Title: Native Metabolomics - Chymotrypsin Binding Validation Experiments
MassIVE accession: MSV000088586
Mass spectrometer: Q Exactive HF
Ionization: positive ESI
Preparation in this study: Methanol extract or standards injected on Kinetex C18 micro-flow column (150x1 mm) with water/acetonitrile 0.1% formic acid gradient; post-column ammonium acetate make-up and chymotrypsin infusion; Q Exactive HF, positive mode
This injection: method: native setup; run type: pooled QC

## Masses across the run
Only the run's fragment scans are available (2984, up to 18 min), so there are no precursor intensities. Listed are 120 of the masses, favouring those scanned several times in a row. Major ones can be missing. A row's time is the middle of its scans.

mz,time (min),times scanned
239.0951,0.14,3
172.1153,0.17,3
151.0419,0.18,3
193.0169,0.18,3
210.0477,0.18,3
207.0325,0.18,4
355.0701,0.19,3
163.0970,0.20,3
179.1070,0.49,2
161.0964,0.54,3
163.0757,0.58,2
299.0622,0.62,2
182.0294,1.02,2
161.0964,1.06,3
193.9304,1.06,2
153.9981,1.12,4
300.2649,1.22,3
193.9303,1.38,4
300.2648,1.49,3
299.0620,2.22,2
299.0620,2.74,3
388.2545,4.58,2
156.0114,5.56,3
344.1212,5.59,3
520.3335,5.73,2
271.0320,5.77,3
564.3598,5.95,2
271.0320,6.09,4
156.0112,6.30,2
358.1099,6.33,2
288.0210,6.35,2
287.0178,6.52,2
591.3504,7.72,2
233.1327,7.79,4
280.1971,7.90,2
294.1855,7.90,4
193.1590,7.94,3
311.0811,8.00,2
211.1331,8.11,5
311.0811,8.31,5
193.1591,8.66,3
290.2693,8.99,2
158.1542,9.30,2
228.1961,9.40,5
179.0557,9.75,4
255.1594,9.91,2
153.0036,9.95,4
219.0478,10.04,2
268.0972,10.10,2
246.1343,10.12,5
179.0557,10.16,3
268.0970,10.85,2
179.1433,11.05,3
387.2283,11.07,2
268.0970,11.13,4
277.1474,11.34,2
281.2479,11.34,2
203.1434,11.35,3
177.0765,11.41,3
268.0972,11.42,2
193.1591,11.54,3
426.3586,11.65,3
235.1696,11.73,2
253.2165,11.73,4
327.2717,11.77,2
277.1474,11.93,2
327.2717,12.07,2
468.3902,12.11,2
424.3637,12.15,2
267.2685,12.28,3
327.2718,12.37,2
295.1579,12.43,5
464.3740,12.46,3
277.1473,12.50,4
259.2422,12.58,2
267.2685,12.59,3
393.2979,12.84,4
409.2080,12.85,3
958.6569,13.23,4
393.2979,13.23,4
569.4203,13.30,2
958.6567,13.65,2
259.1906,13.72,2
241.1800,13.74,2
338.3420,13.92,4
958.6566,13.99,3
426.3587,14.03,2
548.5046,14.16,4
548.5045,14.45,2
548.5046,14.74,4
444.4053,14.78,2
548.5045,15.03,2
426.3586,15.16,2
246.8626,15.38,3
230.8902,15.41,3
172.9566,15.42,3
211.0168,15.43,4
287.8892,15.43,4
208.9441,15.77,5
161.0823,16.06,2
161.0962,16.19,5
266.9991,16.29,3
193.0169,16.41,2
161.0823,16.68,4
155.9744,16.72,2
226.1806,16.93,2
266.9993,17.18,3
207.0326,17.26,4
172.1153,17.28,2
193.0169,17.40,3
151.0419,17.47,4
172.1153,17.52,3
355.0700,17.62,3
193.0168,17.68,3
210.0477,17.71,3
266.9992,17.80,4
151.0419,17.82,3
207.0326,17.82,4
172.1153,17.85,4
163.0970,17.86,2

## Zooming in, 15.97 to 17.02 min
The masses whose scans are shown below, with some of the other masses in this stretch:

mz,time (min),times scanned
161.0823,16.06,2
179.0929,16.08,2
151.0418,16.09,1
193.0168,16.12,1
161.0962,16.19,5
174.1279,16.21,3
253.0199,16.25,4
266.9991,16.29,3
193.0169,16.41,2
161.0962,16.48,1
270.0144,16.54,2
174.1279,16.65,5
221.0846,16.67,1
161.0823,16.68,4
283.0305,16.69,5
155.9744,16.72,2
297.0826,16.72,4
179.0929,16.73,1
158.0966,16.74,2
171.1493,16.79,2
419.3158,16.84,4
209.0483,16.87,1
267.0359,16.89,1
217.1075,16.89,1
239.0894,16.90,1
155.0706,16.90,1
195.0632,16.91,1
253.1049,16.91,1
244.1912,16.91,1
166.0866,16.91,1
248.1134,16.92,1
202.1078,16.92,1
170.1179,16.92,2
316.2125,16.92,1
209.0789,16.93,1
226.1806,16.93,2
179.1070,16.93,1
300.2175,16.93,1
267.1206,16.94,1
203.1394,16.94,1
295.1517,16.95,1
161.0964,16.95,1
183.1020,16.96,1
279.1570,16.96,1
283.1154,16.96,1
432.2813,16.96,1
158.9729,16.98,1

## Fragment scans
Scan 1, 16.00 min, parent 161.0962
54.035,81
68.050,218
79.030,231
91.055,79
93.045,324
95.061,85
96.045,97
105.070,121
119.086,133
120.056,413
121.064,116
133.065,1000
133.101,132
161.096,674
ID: Best ion formula, uncertain: C11H13O+.
Fragment ions:
  161.096: C11H13O+ (precursor)
  133.101: C10H13+ loss of CO
  133.065: C9H9O+ loss of C2H4
  119.086: C9H11+ loss of C2H2O
  105.070: C8H9+ loss of C3H4O
  91.055: C7H7+ loss of C4H6O

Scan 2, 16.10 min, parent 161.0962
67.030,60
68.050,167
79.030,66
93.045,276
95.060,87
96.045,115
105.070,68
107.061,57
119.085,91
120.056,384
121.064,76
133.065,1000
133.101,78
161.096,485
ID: Best ion formula, uncertain: C11H13O+.
Fragment ions:
  161.096: C11H13O+ (precursor)
  133.101: C10H13+ loss of CO
  133.065: C9H9O+ loss of C2H4
  119.085: C9H11+ loss of C2H2O
  105.070: C8H9+ loss of C3H4O

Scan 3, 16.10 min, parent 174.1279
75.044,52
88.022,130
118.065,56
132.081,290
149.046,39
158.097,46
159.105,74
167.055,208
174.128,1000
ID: Likely 2,2,4-Trimethyl-1,2-dihydroquinoline, CC1=CC(C)(C)Nc2ccccc21 (C12H15N, [M+H]+).
Structure candidates for C12H15N [M+H]+, most likely first:
  0.82 2,2,4-Trimethyl-1,2-dihydroquinoline, CC1=CC(C)(C)Nc2ccccc21
  0.18 none of these
Fragment ions:
  174.128: C12H16N+ (precursor)
  159.105: C11H13N+•
  158.097: C11H12N+ loss of CH4
  132.081: C9H10N+ loss of C3H6
  118.065: C8H8N+ loss of C4H8

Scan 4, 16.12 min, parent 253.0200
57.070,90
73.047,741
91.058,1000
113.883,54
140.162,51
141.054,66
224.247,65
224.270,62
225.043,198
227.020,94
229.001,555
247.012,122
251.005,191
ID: Probably not a sample metabolite as such: iron adduct ion, FeC7H17O4S+.

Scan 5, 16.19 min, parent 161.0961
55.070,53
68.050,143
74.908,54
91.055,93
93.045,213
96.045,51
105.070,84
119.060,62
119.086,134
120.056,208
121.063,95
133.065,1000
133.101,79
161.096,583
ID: Best ion formula, uncertain: C11H13O+.
Fragment ions:
  161.096: C11H13O+ (precursor)
  133.101: C10H13+ loss of CO
  133.065: C9H9O+ loss of C2H4
  119.086: C9H11+ loss of C2H2O
  105.070: C8H9+ loss of C3H4O
  91.055: C7H7+ loss of C4H6O

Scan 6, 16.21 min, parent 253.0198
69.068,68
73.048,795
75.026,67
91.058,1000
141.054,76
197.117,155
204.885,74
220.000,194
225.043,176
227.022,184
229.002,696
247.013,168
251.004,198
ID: Probably not a sample metabolite as such: iron adduct ion, FeC7H17O4S+.

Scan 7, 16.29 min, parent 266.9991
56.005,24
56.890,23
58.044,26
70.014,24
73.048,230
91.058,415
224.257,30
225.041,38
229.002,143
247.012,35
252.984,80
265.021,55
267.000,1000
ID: Reads as metal adduct ion.

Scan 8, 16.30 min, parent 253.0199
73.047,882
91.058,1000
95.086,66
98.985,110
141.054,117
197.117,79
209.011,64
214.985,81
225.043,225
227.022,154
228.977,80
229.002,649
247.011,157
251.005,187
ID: Probably not a sample metabolite as such: iron adduct ion, FeC7H17O4S+.

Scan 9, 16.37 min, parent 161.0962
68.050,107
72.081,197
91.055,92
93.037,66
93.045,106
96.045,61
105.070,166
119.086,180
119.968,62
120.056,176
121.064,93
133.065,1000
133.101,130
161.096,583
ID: Ion formula C11H13O+; adduct and structure open.
Structure candidates for C11H14O2 [M+H-H2O]+, most likely first:
  0.11 3-(4-ethylphenyl)propanoic Acid, CCc1ccc(CCC(=O)O)cc1
  0.06 Ethyl 3-phenylpropionate, CCOC(=O)CCc1ccccc1
  0.83 none of these
Fragment ions:
  161.096: C11H13O+ (precursor)
  133.101: C10H13+ loss of CO
  133.065: C9H9O+ loss of C2H4
  119.086: C9H11+ loss of C2H2O
  105.070: C8H9+ loss of C3H4O
  91.055: C7H7+ loss of C4H6O

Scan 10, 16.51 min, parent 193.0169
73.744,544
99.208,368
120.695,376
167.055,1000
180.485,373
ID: Reads as siloxane background ion. A better scan would help confirm this.

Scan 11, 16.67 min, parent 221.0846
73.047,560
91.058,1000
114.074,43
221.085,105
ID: Reads as metal adduct ion.

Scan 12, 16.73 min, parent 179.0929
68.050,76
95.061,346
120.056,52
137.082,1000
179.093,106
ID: Ion formula C8H11N4O+; adduct and structure open.
Fragment ions:
  179.093: C8H11N4O+ (precursor)
  137.082: C6H9N4+ loss of C2H2O
  120.056: C6H6N3+ loss of C2H5NO
  95.061: C5H7N2+ loss of C3H4N2O
  68.050: C4H6N+ loss of C4H5N3O

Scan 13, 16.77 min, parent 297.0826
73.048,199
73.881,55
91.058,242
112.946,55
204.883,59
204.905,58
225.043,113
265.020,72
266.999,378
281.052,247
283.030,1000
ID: Probably not a sample metabolite as such: iron adduct ion, FeC10H25O4S+.

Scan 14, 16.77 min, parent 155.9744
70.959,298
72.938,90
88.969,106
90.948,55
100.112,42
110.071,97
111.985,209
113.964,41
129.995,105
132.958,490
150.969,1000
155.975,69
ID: Reads as inorganic or metal-containing ion.

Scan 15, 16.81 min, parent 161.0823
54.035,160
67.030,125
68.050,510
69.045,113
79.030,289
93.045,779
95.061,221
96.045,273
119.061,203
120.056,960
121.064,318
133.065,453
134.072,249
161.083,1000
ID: Ion formula C8H9N4+; adduct and structure open.
Fragment ions:
  161.083: C8H9N4+ (precursor)
  134.072: C7H8N3+ loss of HCN
  133.065: C7H7N3+•
  121.064: C6H7N3+•
  120.056: C6H6N3+ loss of C2H3N
  119.061: C7H7N2+ loss of CH2N2
  95.061: C5H7N2+ loss of C3H2N2
  93.045: C5H5N2+ loss of C3H4N2
  79.030: C4H3N2+ loss of C4H6N2
  69.045: C3H5N2+ loss of C5H4N2
  68.050: C4H6N+ loss of C4H3N3
  67.030: C3H3N2+ loss of C5H6N2
  54.035: C3H4N+ loss of C5H5N3

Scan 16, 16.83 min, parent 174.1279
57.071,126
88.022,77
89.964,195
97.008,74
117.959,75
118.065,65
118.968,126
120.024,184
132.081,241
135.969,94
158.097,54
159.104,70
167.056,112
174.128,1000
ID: Ion formula C12H16N+; adduct and structure open.

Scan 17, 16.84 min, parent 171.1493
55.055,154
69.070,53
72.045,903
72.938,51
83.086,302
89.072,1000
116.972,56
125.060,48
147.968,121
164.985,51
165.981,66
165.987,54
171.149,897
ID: C9H19N2O+; most likely C9H18N2O as [M+H]+. No structure assigned.
Structure candidates for C9H18N2O [M+H]+, most likely first:
  0.26 3-Cyclohexyl-1,1-dimethylurea, CN(C)C(=O)NC1CCCCC1
  0.74 none of these
Fragment ions:
  171.149: C9H19N2O+ (precursor)
  89.072: C3H9N2O+ loss of C6H10
  83.086: C6H11+ loss of C3H8N2O
  72.045: C3H6NO+ loss of C6H13N
  69.070: C5H9+ loss of C4H10N2O
  55.055: C4H7+ loss of C5H12N2O

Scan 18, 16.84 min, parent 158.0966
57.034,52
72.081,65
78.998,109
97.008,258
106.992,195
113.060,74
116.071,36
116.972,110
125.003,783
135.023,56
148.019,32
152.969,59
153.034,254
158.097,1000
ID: Best ion formula, uncertain: C11H12N+. Possibly formed in the source. Some main peaks are unassigned, so the spectrum may be mixed.

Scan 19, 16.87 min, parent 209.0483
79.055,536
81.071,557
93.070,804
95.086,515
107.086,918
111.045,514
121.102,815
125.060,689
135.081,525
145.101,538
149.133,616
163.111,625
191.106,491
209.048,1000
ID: Reads as siloxane background ion. A better scan would help confirm this.

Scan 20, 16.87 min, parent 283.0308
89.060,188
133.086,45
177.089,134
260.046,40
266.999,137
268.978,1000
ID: Reads as inorganic or metal-containing ion. A better scan would help confirm this.

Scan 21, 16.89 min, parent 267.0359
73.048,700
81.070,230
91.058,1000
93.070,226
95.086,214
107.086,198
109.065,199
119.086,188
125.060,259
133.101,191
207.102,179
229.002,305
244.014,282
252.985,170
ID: Not annotated.

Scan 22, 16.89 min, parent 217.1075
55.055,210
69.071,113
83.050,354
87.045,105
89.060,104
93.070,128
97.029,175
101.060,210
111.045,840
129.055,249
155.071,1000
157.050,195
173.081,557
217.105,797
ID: Mass differences fit C6H10O5 to 55.055. Small ions: 157.050 C7H9O4+, 155.071 C8H11O3+, 129.055 C6H9O3+, 111.045 C6H7O2+, 101.060 C5H9O2+, 97.029 C5H5O2+, 93.070 C7H9+, 89.060 C4H9O2+, 87.045 C4H7O2+, 83.050 C5H7O+, 55.055 C4H7+.

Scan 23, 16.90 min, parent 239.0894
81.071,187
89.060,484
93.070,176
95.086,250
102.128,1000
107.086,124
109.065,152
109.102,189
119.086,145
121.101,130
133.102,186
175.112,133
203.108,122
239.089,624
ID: C10H16NaO5+; most likely C10H16O5 as [M+Na]+. No structure assigned. This ion alone may not settle the call.
Fragment ions:
  239.089: C10H16NaO5+ (precursor)
  121.101: C9H13+ loss of CH3NaO5
  119.086: C9H11+
  109.102: C8H13+ loss of C2H3NaO5
  109.065: C7H9O+ loss of C3H7NaO4
  107.086: C8H11+ loss of C2H5NaO5
  95.086: C7H11+ loss of C3H5NaO5
  93.070: C7H9+ loss of C3H7NaO5
  89.060: C4H9O2+ loss of C6H7NaO3
  81.071: C6H9+ loss of C4H7NaO5

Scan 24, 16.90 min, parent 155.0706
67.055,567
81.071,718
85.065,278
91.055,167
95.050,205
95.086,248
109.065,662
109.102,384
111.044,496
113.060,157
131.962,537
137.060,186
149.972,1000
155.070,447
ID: Ion formula C8H11O3+; adduct and structure open.
Fragment ions:
  155.070: C8H11O3+ (precursor)
  137.060: C8H9O2+ loss of H2O
  113.060: C6H9O2+ loss of C2H2O
  111.044: C6H7O2+ loss of C2H4O
  109.065: C7H9O+ loss of CH2O2
  95.050: C6H7O+ loss of C2H4O2
  91.055: C7H7+ loss of CH2O2 + H2O
  85.065: C5H9O+ loss of C3H2O2
  81.071: C6H9+ loss of C2H2O3
  67.055: C5H7+ loss of C3H4O3

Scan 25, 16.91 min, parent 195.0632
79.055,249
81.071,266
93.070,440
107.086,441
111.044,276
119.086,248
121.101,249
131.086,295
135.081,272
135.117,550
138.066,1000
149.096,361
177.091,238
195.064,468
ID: Best ion formula, uncertain: C8H12NaO4+.
Structure candidates for C8H12O4 [M+Na]+, most likely first:
  0.08 1,4-Cyclohexanedicarboxylic acid, O=C(O)C1CCC(C(=O)O)CC1
  0.92 none of these
Fragment ions:
  195.064: C8H12NaO4+ (precursor)
  111.044: C6H7O2+ loss of C2H5NaO2
  93.070: C7H9+ loss of CH3NaO4
  81.071: C6H9+ loss of C2H3NaO4
  79.055: C6H7+ loss of C2H5NaO4

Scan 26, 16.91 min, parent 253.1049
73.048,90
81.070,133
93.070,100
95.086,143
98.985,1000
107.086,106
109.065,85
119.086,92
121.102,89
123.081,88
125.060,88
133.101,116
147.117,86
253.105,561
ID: Best ion formula, uncertain: C11H18NaO5+. This spectrum alone may not be enough to confirm it.
Fragment ions:
  253.105: C11H18NaO5+ (precursor)
  133.101: C10H13+
  125.060: C7H9O2+ loss of C4H9NaO3
  123.081: C8H11O+ loss of C3H7NaO4
  121.102: C9H13+ loss of C2H5NaO5
  119.086: C9H11+
  109.065: C7H9O+ loss of C4H9NaO4
  107.086: C8H11+ loss of C3H7NaO5
  95.086: C7H11+ loss of C4H7NaO5
  93.070: C7H9+ loss of C4H9NaO5
  81.070: C6H9+ loss of C5H9NaO5

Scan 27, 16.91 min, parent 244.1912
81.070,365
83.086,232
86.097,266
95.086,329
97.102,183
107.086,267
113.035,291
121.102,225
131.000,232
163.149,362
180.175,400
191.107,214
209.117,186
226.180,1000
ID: Ion formula C13H26NO3+; adduct and structure open.
Fragment ions:
  226.180: C13H24NO2+ loss of H2O
  180.175: C12H22N+ loss of CH2O2 + H2O
  163.149: C12H19+
  121.102: C9H13+
  107.086: C8H11+
  97.102: C7H13+ loss of C6H13NO3
  95.086: C7H11+ loss of C6H15NO3
  86.097: C5H12N+ loss of C8H14O3
  83.086: C6H11+ loss of C7H15NO3
  81.070: C6H9+ loss of C7H17NO3

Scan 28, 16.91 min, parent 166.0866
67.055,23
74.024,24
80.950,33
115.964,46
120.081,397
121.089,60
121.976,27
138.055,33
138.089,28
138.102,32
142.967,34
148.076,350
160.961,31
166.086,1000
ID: C9H12NO2+; most likely C9H11NO2 as [M+H]+. No structure assigned.
Fragment ions:
  166.086: C9H12NO2+ (precursor)
  148.076: C9H10NO+ loss of H2O
  138.055: C7H8NO2+ loss of C2H4
  121.089: C8H11N+•
  120.081: C8H10N+ loss of CH2O2
  74.024: C2H4NO2+ loss of C7H8
  67.055: C5H7+ loss of C4H5NO2

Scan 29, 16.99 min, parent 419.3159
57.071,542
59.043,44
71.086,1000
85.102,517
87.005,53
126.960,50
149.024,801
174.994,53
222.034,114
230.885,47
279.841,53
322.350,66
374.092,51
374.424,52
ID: Small ions: 149.024 C8H5O3+, 85.102 C6H13+, 71.086 C5H11+. Often a marker: 149.024 (phthalate); isomers are possible.

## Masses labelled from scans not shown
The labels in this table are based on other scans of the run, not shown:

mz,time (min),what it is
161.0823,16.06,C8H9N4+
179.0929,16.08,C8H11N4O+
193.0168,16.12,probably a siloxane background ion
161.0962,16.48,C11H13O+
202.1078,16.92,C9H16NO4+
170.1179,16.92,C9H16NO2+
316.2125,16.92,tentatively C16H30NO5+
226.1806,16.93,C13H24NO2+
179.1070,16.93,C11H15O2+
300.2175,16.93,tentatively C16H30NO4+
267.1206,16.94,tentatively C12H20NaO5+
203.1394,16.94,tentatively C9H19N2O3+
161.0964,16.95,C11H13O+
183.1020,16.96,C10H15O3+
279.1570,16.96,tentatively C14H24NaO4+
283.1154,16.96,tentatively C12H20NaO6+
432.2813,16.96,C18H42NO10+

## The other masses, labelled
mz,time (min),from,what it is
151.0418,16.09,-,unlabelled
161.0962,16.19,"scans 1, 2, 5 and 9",tentatively C11H13O+
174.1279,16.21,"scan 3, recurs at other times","likely 2,2,4-Trimethyl-1,2-dihydroquinoline, C12H15N [M+H]+, usually a lab contaminant (perhaps background, or a peak's tail)"
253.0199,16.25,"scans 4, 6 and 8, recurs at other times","probably an iron adduct ion (perhaps background, or a peak's tail)"
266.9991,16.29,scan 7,probably a metal adduct ion
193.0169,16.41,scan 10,probably a siloxane background ion
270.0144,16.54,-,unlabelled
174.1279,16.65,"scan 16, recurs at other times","probably C12H16N+ (perhaps background, or a peak's tail)"
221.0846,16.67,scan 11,probably a metal adduct ion
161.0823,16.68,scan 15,C8H9N4+
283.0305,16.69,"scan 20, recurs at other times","probably an inorganic or metal-containing ion (perhaps background, or a peak's tail)"
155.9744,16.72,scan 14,probably an inorganic or metal-containing ion
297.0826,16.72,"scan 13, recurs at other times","probably an iron adduct ion (perhaps background, or a peak's tail)"
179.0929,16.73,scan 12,C8H11N4O+
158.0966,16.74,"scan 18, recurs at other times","tentatively C11H12N+ (the spectrum may be mixed) (perhaps background, or a peak's tail)"
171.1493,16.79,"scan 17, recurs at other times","probably C9H18N2O [M+H]+ (perhaps background, or a peak's tail)"
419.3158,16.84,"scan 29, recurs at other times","unlabelled (perhaps background, or a peak's tail)"
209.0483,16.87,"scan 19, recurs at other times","probably a siloxane background ion (perhaps background, or a peak's tail)"
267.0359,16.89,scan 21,unlabelled
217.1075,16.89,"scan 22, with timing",probably [M+H]+ of the molecule that gives 239.0894 (C10H16O5)
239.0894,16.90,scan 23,probably C10H16O5 [M+Na]+
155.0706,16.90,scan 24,C8H11O3+
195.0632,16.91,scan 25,tentatively C8H12NaO4+
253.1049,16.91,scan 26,tentatively C11H18NaO5+
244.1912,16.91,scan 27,C13H26NO3+
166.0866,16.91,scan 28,probably C9H11NO2 [M+H]+
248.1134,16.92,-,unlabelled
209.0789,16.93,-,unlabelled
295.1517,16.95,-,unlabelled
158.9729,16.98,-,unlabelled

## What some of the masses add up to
- At 16.90 min, 2 masses probably come from one molecule, C10H16O5: 239.0894 [M+Na]+ and 217.1075 [M+H]+.